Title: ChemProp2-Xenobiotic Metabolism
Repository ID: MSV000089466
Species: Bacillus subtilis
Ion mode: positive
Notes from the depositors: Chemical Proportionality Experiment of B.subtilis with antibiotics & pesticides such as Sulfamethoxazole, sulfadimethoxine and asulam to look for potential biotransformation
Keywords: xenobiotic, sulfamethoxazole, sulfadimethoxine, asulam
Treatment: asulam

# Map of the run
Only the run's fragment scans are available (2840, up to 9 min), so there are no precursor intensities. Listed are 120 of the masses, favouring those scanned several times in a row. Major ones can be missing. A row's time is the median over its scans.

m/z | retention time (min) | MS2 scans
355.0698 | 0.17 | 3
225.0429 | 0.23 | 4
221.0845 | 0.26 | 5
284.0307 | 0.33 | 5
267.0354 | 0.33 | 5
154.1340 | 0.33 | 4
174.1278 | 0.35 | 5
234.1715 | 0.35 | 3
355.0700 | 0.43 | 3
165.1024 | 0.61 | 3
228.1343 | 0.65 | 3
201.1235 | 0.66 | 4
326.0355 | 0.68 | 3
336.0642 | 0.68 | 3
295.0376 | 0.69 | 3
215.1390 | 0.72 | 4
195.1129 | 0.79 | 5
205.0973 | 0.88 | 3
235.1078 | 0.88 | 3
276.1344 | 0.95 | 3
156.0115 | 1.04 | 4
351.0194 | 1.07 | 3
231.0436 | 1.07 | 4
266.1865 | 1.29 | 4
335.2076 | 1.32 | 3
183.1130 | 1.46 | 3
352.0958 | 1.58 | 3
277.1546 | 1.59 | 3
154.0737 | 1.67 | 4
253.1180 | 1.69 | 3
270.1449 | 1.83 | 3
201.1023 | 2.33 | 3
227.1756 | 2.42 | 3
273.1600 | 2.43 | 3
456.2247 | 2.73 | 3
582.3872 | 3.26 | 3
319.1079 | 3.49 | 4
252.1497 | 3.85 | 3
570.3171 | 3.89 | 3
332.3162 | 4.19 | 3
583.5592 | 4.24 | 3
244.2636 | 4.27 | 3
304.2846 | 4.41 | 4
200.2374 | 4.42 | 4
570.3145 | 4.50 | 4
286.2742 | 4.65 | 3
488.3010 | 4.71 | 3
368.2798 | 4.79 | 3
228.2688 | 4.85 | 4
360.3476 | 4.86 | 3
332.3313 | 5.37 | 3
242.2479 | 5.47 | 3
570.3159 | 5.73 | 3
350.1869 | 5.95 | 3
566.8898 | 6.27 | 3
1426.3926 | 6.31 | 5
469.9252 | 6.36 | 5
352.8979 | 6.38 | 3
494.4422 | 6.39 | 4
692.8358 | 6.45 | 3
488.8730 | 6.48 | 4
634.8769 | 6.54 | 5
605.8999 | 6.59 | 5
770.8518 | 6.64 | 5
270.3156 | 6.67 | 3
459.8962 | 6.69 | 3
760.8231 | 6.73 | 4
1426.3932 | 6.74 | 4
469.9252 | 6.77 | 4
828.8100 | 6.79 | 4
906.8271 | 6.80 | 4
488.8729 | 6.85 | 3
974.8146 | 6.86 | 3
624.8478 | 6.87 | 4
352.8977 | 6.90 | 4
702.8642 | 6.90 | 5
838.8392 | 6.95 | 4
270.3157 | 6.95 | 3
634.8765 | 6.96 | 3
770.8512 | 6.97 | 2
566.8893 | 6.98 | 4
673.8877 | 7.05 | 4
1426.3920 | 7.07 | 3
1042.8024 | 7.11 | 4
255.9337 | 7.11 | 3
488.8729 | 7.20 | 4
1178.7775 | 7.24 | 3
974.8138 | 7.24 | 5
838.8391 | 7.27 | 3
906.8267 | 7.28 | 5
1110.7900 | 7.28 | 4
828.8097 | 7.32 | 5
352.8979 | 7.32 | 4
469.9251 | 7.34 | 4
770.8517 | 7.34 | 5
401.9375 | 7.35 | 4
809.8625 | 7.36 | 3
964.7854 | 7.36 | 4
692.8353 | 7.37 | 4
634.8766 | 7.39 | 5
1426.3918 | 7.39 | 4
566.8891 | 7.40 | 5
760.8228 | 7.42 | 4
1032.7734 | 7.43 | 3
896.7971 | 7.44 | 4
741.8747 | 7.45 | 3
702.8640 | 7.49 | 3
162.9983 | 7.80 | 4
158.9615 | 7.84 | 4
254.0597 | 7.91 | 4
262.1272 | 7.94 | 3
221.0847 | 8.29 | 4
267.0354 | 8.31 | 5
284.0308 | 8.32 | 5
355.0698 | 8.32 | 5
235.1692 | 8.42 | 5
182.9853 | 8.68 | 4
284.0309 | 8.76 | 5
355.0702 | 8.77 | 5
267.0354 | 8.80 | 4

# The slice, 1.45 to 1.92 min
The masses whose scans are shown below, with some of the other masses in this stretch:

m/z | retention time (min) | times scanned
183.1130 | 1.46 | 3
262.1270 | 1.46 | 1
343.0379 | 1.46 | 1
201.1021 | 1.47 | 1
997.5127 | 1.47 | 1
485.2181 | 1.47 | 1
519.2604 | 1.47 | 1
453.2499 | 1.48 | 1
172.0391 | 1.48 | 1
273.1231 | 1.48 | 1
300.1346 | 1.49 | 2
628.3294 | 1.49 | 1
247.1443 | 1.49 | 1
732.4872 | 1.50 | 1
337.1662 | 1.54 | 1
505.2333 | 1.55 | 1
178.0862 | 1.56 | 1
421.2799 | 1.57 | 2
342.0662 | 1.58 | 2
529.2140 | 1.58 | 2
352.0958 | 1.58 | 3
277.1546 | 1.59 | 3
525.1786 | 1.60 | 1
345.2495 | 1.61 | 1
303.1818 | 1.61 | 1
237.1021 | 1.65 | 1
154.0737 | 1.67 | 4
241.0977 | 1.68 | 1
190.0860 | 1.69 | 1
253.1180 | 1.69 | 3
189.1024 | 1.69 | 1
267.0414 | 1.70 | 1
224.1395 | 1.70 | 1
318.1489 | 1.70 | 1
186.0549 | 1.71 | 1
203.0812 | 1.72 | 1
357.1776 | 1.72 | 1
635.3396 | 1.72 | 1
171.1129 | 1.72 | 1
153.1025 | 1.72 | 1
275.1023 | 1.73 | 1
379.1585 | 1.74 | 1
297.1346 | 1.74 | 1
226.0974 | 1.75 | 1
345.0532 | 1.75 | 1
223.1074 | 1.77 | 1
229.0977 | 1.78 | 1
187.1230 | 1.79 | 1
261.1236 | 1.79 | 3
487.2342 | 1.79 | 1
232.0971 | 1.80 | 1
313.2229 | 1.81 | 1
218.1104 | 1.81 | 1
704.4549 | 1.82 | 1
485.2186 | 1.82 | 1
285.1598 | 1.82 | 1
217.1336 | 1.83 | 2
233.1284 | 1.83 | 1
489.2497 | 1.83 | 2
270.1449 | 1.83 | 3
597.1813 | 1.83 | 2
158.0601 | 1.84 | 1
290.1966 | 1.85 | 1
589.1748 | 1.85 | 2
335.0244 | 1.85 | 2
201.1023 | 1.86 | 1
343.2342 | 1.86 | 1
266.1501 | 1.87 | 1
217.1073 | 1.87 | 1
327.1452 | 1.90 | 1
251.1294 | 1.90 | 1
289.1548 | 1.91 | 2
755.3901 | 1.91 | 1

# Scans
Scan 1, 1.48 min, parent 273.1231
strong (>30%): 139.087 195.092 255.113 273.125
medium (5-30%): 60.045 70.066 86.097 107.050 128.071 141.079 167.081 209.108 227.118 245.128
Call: Ion formula probably C15H17N2O3+. Confidence 0.51.
Peak assignments: 273.125 C15H17N2O3+ precursor; 255.113 C15H15N2O2+ (H2O lost); 245.128 C14H17N2O2+ (CO lost); 227.118 C14H15N2O+ (CH2O2 lost); 209.108 C14H13N2+ (CH2O2 + H2O lost); 195.092 C13H11N2+ (C2H6O3 lost); 167.081 C8H11N2O2+; 139.087 C7H11N2O+; 128.071 C6H10NO2+; 107.050 C7H7O+; 86.097 C5H12N+; 70.066 C4H8N+; 60.045 C2H6NO+

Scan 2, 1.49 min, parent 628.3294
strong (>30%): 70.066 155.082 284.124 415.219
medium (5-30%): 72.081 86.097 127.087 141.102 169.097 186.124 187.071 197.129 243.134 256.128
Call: Likely formula C27H45N7O10 ([M+H]+, ion C27H46N7O10+). Confidence 0.93. Class: Carboxylic acids and derivatives.
Peak assignments: 415.219 C18H31N4O7+; 284.124 C12H18N3O5+; 243.134 C11H19N2O4+; 197.129 C10H17N2O2+; 187.071 C7H11N2O4+; 186.124 C8H16N3O2+; 169.097 C8H13N2O2+; 155.082 C7H11N2O2+; 141.102 C7H13N2O+; 127.087 C6H11N2O+; 86.097 C5H12N+; 72.081 C4H10N+; 70.066 C4H8N+

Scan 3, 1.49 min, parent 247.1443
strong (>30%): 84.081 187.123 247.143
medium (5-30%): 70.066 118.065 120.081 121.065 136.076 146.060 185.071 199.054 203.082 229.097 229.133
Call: Ion formula probably C14H19N2O2+. Confidence 0.78.
Peak assignments: 247.143 C14H19N2O2+ precursor; 229.133 C14H17N2O+ (H2O lost); 203.082 C11H11N2O2+ (C3H8 lost); 187.123 C12H15N2+ (C2H4O2 lost); 185.071 C11H9N2O+; 146.060 C9H8NO+; 136.076 C8H10NO+; 121.065 C8H9O+; 120.081 C8H10N+; 118.065 C8H8N+; 84.081 C5H10N+; 70.066 C4H8N+

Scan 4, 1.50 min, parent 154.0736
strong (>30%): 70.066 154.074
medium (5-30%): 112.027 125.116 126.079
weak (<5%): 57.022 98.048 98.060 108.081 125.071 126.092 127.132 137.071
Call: Neutral losses: C3H6 to 112.027. Low-mass fragments fit 137.071 C7H9N2O+. No confident formula. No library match.

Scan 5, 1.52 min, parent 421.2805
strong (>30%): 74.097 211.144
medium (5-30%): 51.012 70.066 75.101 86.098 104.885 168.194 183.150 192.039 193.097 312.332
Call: Ion formula C22H37N4O4+; adduct and structure open. Confidence 0.98. Class: Carboxylic acids and derivatives.
Peak assignments: 211.144 C11H19N2O2+; 193.097 C10H13N2O2+; 183.150 C10H19N2O+; 86.098 C5H12N+; 74.097 C4H12N+; 70.066 C4H8N+

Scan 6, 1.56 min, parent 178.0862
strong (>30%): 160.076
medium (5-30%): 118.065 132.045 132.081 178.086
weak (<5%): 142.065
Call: Likely formula C10H11NO2 ([M+H]+, ion C10H12NO2+). Confidence 0.90.
Ranked candidates for C10H11NO2 [M+H]+: 3-(2-hydroxyethyl)-1,3-dihydroindol-2-one, O=C1Nc2ccccc2C1CCO: 9%; 3-hydroxy-1,3,4,5-tetrahydro-1-benzazepin-2-one, O=C1Nc2ccccc2CCC1O: 8%; 3a-Hydroxyfuroindoline, OC12CCOC1Nc1ccccc12: 4%; CC1c2ccccc2NC(=O)C1O (in silico): 3%; something else: 76%
Peak assignments: 178.086 C10H12NO2+ precursor; 160.076 C10H10NO+ (H2O lost); 142.065 C10H8N+ (2 H2O lost); 132.081 C9H10N+ (CH2O2 lost); 132.045 C8H6NO+ (C2H6O lost); 118.065 C8H8N+ (C2H4O2 lost)

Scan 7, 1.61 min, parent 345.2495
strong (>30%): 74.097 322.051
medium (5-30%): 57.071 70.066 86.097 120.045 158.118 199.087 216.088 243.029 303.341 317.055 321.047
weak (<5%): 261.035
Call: Ion formula probably C16H33N4O4+. This spectrum alone may not be enough to confirm it. Confidence 0.59.
Peak assignments: 158.118 C8H16NO2+; 120.045 C7H6NO+; 86.097 C5H12N+; 74.097 C4H12N+; 70.066 C4H8N+; 57.071 C4H9+

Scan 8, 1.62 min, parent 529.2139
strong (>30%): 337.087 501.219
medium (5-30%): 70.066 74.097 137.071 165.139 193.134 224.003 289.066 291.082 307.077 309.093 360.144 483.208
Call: Neutral losses: CO to 501.219. Low-mass fragments fit 165.139 C10H17N2+, 137.071 C7H9N2O+. Tentative formulas, best first: C25H38ClN2O6S+ 0.10. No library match.

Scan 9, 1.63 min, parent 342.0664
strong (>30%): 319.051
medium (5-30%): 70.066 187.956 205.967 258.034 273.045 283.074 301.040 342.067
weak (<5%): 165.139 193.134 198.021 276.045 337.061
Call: Reads as metal adduct ion. Confidence 0.69.

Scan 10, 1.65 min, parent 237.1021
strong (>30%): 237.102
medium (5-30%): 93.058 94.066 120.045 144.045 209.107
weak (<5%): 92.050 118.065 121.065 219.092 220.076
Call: Likely formula C15H12N2O ([M+H]+, ion C15H13N2O+). Confidence 0.93.
Ranked candidates for C15H12N2O [M+H]+: 1-(1H-indol-3-yl)-2-pyridin-3-ylethanone, O=C(Cc1cccnc1)c1c[nH]c2ccccc12: 14%; 1-(1H-indol-2-yl)-2-pyridin-3-ylethanone, O=C(Cc1cccnc1)c1cc2ccccc2[nH]1: 4%; something else: 82%
Peak assignments: 237.102 C15H13N2O+ precursor; 219.092 C15H11N2+ (H2O lost); 209.107 C14H13N2+ (CO lost); 144.045 C9H6NO+ (C6H7N lost); 120.045 C7H6NO+; 94.066 C6H8N+; 93.058 C6H7N+•; 92.050 C6H6N+

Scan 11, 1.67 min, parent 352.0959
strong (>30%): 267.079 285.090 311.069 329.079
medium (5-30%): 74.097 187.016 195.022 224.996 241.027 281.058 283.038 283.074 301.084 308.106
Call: Probably not a sample metabolite as such: iron adduct ion, FeC14H22N3O4+. Confidence 0.89.

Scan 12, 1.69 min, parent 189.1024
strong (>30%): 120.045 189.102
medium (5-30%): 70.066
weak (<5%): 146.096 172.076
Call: Likely formula C11H12N2O ([M+H]+, ion C11H13N2O+). Confidence 0.93.
Ranked candidates for C11H12N2O [M+H]+: 1,2,3,9-tetrahydropyrrolo[2,1-b]quinazolin-9-ol, OC1c2ccccc2N=C2CCCN21: 49%; 2-propan-2-yl-3H-quinazolin-4-one, CC(C)c1nc2ccccc2c(=O)[nH]1: 6%; something else: 45%
Peak assignments: 189.102 C11H13N2O+ precursor; 146.096 C10H12N+ (HNCO lost); 120.045 C7H6NO+ (C4H7N lost); 70.066 C4H8N+

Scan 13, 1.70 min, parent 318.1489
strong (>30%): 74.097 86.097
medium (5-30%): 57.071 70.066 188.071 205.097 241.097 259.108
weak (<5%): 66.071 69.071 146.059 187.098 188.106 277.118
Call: Ion formula probably C13H24N3O4S+. This spectrum alone may not be enough to confirm it. Confidence 0.63.
Ranked candidates for C13H23N3O4S [M+H]+: Met-Ala-Pro, CSCCC(N)C(=O)NC(C)C(=O)N1CCCC1C(=O)O: 26%; something else: 74%
Peak assignments: 205.097 C11H13N2O2+; 188.071 C11H10NO2+; 86.097 C5H12N+; 74.097 C4H12N+; 70.066 C4H8N+; 57.071 C4H9+

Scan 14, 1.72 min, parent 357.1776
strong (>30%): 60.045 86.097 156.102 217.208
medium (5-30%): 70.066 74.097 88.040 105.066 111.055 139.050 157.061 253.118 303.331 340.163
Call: Low-mass fragments fit 156.102 C8H14NO2+, 111.055 C5H7N2O+, 105.066 C3H9N2O2+, 88.040 C3H6NO2+, 86.097 C5H12N+. No confident formula. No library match.

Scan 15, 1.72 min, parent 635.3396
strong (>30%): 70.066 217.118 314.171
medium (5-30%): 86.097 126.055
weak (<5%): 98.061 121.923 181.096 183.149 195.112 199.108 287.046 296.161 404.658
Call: Ion formula probably C30H47N6O9+. Confidence 0.89.
Peak assignments: 314.171 C14H24N3O5+; 296.161 C14H22N3O4+; 217.118 C9H17N2O4+; 126.055 C6H8NO2+; 86.097 C5H12N+; 70.066 C4H8N+

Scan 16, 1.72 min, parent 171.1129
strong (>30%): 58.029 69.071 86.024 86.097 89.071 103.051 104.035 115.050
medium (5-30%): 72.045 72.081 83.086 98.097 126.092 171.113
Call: Likely formula C8H14N2O2 ([M+H]+, ion C8H15N2O2+). Confidence 0.82.
Peak assignments: 171.113 C8H15N2O2+ precursor; 126.092 C7H12NO+ (CH3NO lost); 115.050 C4H7N2O2+ (C4H8 lost); 103.051 C3H7N2O2+ (C5H8 lost); 98.097 C6H12N+ (C2H3NO2 lost); 89.071 C3H9N2O+ (C5H6O lost); 86.097 C5H12N+ (C3H3NO2 lost); 86.024 C3H4NO2+ (C5H11N lost); 83.086 C6H11+ (C2H4N2O2 lost); 72.081 C4H10N+ (C4H5NO2 lost); 72.045 C3H6NO+ (C5H9NO lost); 69.071 C5H9+; 58.029 C2H4NO+

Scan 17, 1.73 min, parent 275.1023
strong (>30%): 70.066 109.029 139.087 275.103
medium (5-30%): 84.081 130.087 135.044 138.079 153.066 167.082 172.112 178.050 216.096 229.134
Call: Ion formula probably C14H15N2O4+. Another ion of the same compound would help confirm this. Confidence 0.61.
Peak assignments: 275.103 C14H15N2O4+ precursor; 178.050 C9H8NO3+ (C5H7NO lost); 172.112 C12H14N+; 167.082 C8H11N2O2+; 153.066 C7H9N2O2+; 139.087 C7H11N2O+; 138.079 C7H10N2O+•; 135.044 C8H7O2+; 109.029 C6H5O2+; 84.081 C5H10N+; 70.066 C4H8N+

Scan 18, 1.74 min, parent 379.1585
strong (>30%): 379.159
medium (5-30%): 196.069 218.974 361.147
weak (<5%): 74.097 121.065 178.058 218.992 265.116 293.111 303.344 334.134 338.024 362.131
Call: Low-mass fragments fit 121.065 C8H9O+, 74.097 C4H12N+. No confident formula. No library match.

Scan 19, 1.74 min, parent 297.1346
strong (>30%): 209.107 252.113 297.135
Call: Ion formula probably C16H17N4O2+. Confidence 0.67.
Peak assignments: 297.135 C16H17N4O2+ precursor; 252.113 C15H14N3O+ (CH3NO lost); 209.107 C14H13N2+ (C2H4N2O2 lost)

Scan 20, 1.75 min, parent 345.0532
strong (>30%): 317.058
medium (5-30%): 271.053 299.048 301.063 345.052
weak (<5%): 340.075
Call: Neutral losses: CO to 317.058, CO2 to 301.063, CH2O2 to 299.048. Tentative formulas, best first: C18H14ClO5+ 0.09. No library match.

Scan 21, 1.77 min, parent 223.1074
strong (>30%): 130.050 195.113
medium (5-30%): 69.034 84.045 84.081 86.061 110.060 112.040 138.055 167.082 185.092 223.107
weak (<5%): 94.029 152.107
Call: Ion formula probably C11H15N2O3+. Confidence 0.72.
Peak assignments: 223.107 C11H15N2O3+ precursor; 195.113 C10H15N2O2+ (CO lost); 185.092 C8H13N2O3+ (C3H2 lost); 167.082 C8H11N2O2+ (C3H4O lost); 138.055 C7H8NO2+ (C4H7NO lost); 130.050 C5H8NO3+ (C6H7N lost); 112.040 C5H6NO2+; 110.060 C6H8NO+; 94.029 C5H4NO+; 86.061 C4H8NO+; 84.081 C5H10N+; 84.045 C4H6NO+; 69.034 C4H5O+

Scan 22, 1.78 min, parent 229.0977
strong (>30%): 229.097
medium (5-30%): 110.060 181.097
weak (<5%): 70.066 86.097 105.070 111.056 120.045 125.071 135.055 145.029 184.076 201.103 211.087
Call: Ion formula probably C13H13N2O2+. Confidence 0.81.
Peak assignments: 229.097 C13H13N2O2+ precursor; 211.087 C13H11N2O+ (H2O lost); 201.103 C12H13N2O+ (CO lost); 184.076 C12H10NO+ (CH3NO lost); 145.029 C9H5O2+ (C4H8N2 lost); 135.055 C7H7N2O+ (C6H6O lost); 125.071 C6H9N2O+; 120.045 C7H6NO+; 111.056 C5H7N2O+; 110.060 C6H8NO+; 105.070 C8H9+; 70.066 C4H8N+

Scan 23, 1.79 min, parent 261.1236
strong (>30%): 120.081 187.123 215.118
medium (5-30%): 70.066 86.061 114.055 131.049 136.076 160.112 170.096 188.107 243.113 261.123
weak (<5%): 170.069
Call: [M+H]+ of C14H16N2O3; probably cyclo(-L-Phe-D-6-Hyp), O=C1C(Cc2ccccc2)N=C(O)C2(O)CCCN12 or a near isomer. Confidence 0.72. Class: Carboxylic acids and derivatives.
Peak assignments: 261.123 C14H17N2O3+ precursor; 243.113 C14H15N2O2+ (H2O lost); 215.118 C13H15N2O+ (CH2O2 lost); 188.107 C12H14NO+ (C2H3NO2 lost); 187.123 C12H15N2+ (C2H2O3 lost); 170.096 C12H12N+ (C2H5NO3 lost); 160.112 C11H14N+; 136.076 C8H10NO+; 131.049 C9H7O+; 120.081 C8H10N+; 114.055 C5H8NO2+; 86.061 C4H8NO+; 70.066 C4H8N+

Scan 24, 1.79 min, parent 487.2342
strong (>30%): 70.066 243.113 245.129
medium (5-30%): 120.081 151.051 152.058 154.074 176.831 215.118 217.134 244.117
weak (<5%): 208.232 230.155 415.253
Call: Ion formula probably C28H31N4O4+. Confidence 0.54.
Ranked candidates for C28H30N4O4 [M+H]+: O=C1C(=Cc2ccccc2)N=C(O)C2CCCN2C(=O)C(Cc2ccccc2)N=C(O)C2CCCN12 (in silico): 12%; something else: 88%
Peak assignments: 245.129 C14H17N2O2+; 243.113 C14H15N2O2+; 230.155 C15H20NO+; 217.134 C13H17N2O+; 215.118 C13H15N2O+; 152.058 C7H8N2O2+•; 151.051 C7H7N2O2+; 120.081 C8H10N+; 70.066 C4H8N+

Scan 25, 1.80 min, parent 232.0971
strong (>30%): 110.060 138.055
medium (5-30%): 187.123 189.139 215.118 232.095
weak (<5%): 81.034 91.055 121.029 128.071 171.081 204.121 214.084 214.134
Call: Likely formula C13H13NO3 ([M+H]+, ion C13H14NO3+). Confidence 0.74.
Ranked candidates for C13H13NO3 [M+H]+: C#CCCC(=O)NCC(=O)Oc1ccccc1 (in silico): 13%; O=C1NCCC=C1CC(=O)c1ccc(O)cc1: 12%; something else: 75%
Peak assignments: 232.095 C13H14NO3+ precursor; 138.055 C7H8NO2+ (C6H6O lost); 128.071 C6H10NO2+; 121.029 C7H5O2+; 110.060 C6H8NO+; 81.034 C5H5O+

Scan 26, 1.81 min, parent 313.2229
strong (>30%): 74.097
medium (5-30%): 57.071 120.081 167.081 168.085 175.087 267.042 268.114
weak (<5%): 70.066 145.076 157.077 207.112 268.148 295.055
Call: Low-mass fragments fit 120.081 C8H10N+, 74.097 C4H12N+. No confident formula. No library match.

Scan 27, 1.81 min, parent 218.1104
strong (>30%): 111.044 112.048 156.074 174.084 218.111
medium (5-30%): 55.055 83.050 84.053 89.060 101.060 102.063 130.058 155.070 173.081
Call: Ion formula C10H17O5+; adduct and structure open. The selected precursor is its M+1 isotope peak.

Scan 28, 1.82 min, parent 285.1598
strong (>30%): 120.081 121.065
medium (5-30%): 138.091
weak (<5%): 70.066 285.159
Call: [M+H]+ of C17H20N2O2; best candidate, uncertain: 2-amino-N-[2-(4-hydroxyphenyl)ethyl]-3-phenylpropanamide, NC(Cc1ccccc1)C(=O)NCCc1ccc(O)cc1. Confidence 0.63. Class: Carboxylic acids and derivatives.
Ranked candidates for C17H20N2O2 [M+H]+: 2-amino-N-[2-(4-hydroxyphenyl)ethyl]-3-phenylpropanamide, NC(Cc1ccccc1)C(=O)NCCc1ccc(O)cc1: 63%; something else: 37%
Peak assignments: 285.159 C17H21N2O2+ precursor; 138.091 C8H12NO+; 121.065 C8H9O+; 120.081 C8H10N+

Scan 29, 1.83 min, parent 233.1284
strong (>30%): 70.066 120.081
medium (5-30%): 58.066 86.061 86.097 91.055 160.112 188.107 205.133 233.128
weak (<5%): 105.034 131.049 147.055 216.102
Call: Likely formula C13H16N2O2 ([M+H]+, ion C13H17N2O2+). Confidence 0.86. Class: Carboxylic acids and derivatives.
Ranked candidates for C13H16N2O2 [M+H]+: 3-benzyl-6-ethylpiperazine-2,5-dione, CCC1NC(=O)C(Cc2ccccc2)NC1=O: 30%; 6-benzyl-3,3-dimethylpiperazine-2,5-dione, CC1(C)NC(=O)C(Cc2ccccc2)NC1=O: 6%; 6-ethyl-3-methyl-3-phenylpiperazine-2,5-dione, CCC1NC(=O)C(C)(c2ccccc2)NC1=O: 3%; something else: 61%
Peak assignments: 233.128 C13H17N2O2+ precursor; 216.102 C13H14NO2+ (NH3 lost); 205.133 C12H17N2O+ (CO lost); 188.107 C12H14NO+ (CH3NO lost); 160.112 C11H14N+ (C2H3NO2 lost); 131.049 C9H7O+; 120.081 C8H10N+; 91.055 C7H7+; 86.097 C5H12N+; 86.061 C4H8NO+; 70.066 C4H8N+; 58.066 C3H8N+

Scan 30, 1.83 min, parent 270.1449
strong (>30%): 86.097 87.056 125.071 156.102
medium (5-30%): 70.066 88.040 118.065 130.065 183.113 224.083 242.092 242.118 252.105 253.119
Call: Ion formula probably C12H20N3O4+. Confidence 0.59.
Peak assignments: 253.119 C12H17N2O4+ (NH3 lost); 183.113 C9H15N2O2+ (C3H5NO2 lost); 156.102 C8H14NO2+; 130.065 C9H8N+; 125.071 C6H9N2O+; 118.065 C8H8N+; 88.040 C3H6NO2+; 87.056 C3H7N2O+; 86.097 C5H12N+; 70.066 C4H8N+

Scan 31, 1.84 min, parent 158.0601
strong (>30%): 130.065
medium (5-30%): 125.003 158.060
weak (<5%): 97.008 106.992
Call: [M+H-H2O]+ of C10H9NO2; best candidate, uncertain: Indole-3-acetic acid, O=C(O)Cc1c[nH]c2ccccc12. Confidence 0.58. Class: Indoles and derivatives.
Ranked candidates for C10H9NO2 [M+H-H2O]+: Indole-3-acetic acid, O=C(O)Cc1c[nH]c2ccccc12: 58%; something else: 42%
Peak assignments: 158.060 C10H8NO+ precursor; 130.065 C9H8N+ (CO lost)

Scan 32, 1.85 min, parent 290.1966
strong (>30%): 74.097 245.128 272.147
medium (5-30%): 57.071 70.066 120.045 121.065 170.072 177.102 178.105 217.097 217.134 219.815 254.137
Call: No confident formula. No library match.

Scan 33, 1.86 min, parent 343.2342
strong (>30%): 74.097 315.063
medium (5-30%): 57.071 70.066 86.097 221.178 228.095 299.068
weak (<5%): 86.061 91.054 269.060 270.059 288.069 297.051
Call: Ion formula probably C16H31N4O4+. This spectrum alone may not be enough to confirm it.

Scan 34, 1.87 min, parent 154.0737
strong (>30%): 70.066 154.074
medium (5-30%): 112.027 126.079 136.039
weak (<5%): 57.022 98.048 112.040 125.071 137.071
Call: Neutral losses: C3H6 to 112.027. Low-mass fragments fit 137.071 C7H9N2O+. No confident formula. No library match.

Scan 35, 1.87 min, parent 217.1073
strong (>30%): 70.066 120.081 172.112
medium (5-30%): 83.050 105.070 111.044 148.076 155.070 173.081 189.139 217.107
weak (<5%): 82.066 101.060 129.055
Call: Low-mass fragments fit 155.070 C8H11O3+, 148.076 C9H10NO+, 120.081 C8H10N+, 111.044 C6H7O2+, 83.050 C5H7O+. No confident formula. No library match.

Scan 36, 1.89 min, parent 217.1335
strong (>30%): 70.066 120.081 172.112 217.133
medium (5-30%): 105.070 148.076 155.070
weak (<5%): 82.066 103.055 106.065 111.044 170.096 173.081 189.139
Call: Ion formula C13H17N2O+; adduct and structure open. Possibly formed in the source. Confidence 1.00.
Peak assignments: 217.133 C13H17N2O+ precursor; 189.139 C12H17N2+ (CO lost); 172.112 C12H14N+ (CH3NO lost); 148.076 C9H10NO+ (C4H7N lost); 120.081 C8H10N+ (C5H7NO lost); 105.070 C8H9+; 82.066 C5H8N+; 70.066 C4H8N+

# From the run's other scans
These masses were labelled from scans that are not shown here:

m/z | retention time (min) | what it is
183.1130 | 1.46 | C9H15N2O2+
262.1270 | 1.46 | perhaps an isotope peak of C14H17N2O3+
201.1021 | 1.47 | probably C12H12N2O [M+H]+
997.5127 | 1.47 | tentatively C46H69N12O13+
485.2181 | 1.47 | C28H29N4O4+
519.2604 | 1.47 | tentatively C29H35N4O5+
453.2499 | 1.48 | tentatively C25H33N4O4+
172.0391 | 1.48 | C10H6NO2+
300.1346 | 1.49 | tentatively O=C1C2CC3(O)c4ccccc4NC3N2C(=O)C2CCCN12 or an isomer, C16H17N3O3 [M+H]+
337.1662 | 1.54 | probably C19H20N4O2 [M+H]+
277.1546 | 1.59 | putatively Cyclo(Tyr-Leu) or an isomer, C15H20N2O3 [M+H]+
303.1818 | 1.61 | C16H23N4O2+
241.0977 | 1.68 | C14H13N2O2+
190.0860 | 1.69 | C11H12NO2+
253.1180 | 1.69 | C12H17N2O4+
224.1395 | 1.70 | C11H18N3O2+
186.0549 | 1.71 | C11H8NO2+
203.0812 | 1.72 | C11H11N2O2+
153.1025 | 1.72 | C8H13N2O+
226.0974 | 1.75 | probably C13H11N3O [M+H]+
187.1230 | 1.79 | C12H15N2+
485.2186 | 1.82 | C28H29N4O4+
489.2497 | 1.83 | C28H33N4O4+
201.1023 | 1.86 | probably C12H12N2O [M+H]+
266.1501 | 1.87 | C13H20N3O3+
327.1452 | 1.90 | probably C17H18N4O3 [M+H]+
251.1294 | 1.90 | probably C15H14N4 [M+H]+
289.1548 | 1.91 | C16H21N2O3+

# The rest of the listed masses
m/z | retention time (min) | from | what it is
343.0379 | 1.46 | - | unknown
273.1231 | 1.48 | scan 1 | tentatively C15H17N2O3+
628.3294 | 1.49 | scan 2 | probably C27H45N7O10 [M+H]+
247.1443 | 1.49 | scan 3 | tentatively C14H19N2O2+
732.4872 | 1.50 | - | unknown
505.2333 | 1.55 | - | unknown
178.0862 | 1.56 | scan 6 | probably C10H11NO2 [M+H]+
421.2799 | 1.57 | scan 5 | C22H37N4O4+
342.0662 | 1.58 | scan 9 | probably a metal adduct ion
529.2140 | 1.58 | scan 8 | unknown
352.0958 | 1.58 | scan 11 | probably an iron adduct ion
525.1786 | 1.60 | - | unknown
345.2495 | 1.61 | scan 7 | tentatively C16H33N4O4+
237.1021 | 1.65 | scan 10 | probably C15H12N2O [M+H]+
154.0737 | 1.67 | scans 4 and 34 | unknown
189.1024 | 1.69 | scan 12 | probably C11H12N2O [M+H]+
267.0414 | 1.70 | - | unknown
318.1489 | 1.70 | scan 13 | tentatively C13H24N3O4S+
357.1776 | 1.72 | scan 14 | unknown
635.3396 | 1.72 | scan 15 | tentatively C30H47N6O9+
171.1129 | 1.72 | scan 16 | probably C8H14N2O2 [M+H]+
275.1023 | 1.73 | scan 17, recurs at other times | tentatively C14H15N2O4+ (perhaps background, or a peak's tail)
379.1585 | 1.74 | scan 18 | unknown
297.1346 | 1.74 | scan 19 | tentatively C16H17N4O2+
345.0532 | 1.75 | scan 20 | unknown
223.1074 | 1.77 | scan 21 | tentatively C11H15N2O3+
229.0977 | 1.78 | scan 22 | tentatively C13H13N2O2+
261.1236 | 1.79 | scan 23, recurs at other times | likely cyclo(-L-Phe-D-6-Hyp) or an isomer, C14H16N2O3 [M+H]+ (perhaps background, or a peak's tail)
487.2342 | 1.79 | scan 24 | tentatively C28H31N4O4+
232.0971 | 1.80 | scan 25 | probably C13H13NO3 [M+H]+
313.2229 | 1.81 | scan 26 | unknown
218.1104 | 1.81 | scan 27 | perhaps an isotope peak of C10H17O5+
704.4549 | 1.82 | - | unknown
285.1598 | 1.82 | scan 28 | tentatively 2-amino-N-[2-(4-hydroxyphenyl)ethyl]-3-phenylpropanamide, C17H20N2O2 [M+H]+
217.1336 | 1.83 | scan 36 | C13H17N2O+
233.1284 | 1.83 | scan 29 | probably C13H16N2O2 [M+H]+
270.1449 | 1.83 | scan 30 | tentatively C12H20N3O4+
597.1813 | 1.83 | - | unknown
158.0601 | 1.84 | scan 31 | tentatively Indole-3-acetic acid, C10H9NO2 [M+H-H2O]+
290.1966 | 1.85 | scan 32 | unknown
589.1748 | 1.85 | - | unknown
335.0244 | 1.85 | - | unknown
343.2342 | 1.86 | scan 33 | tentatively C16H31N4O4+
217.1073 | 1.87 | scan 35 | unknown
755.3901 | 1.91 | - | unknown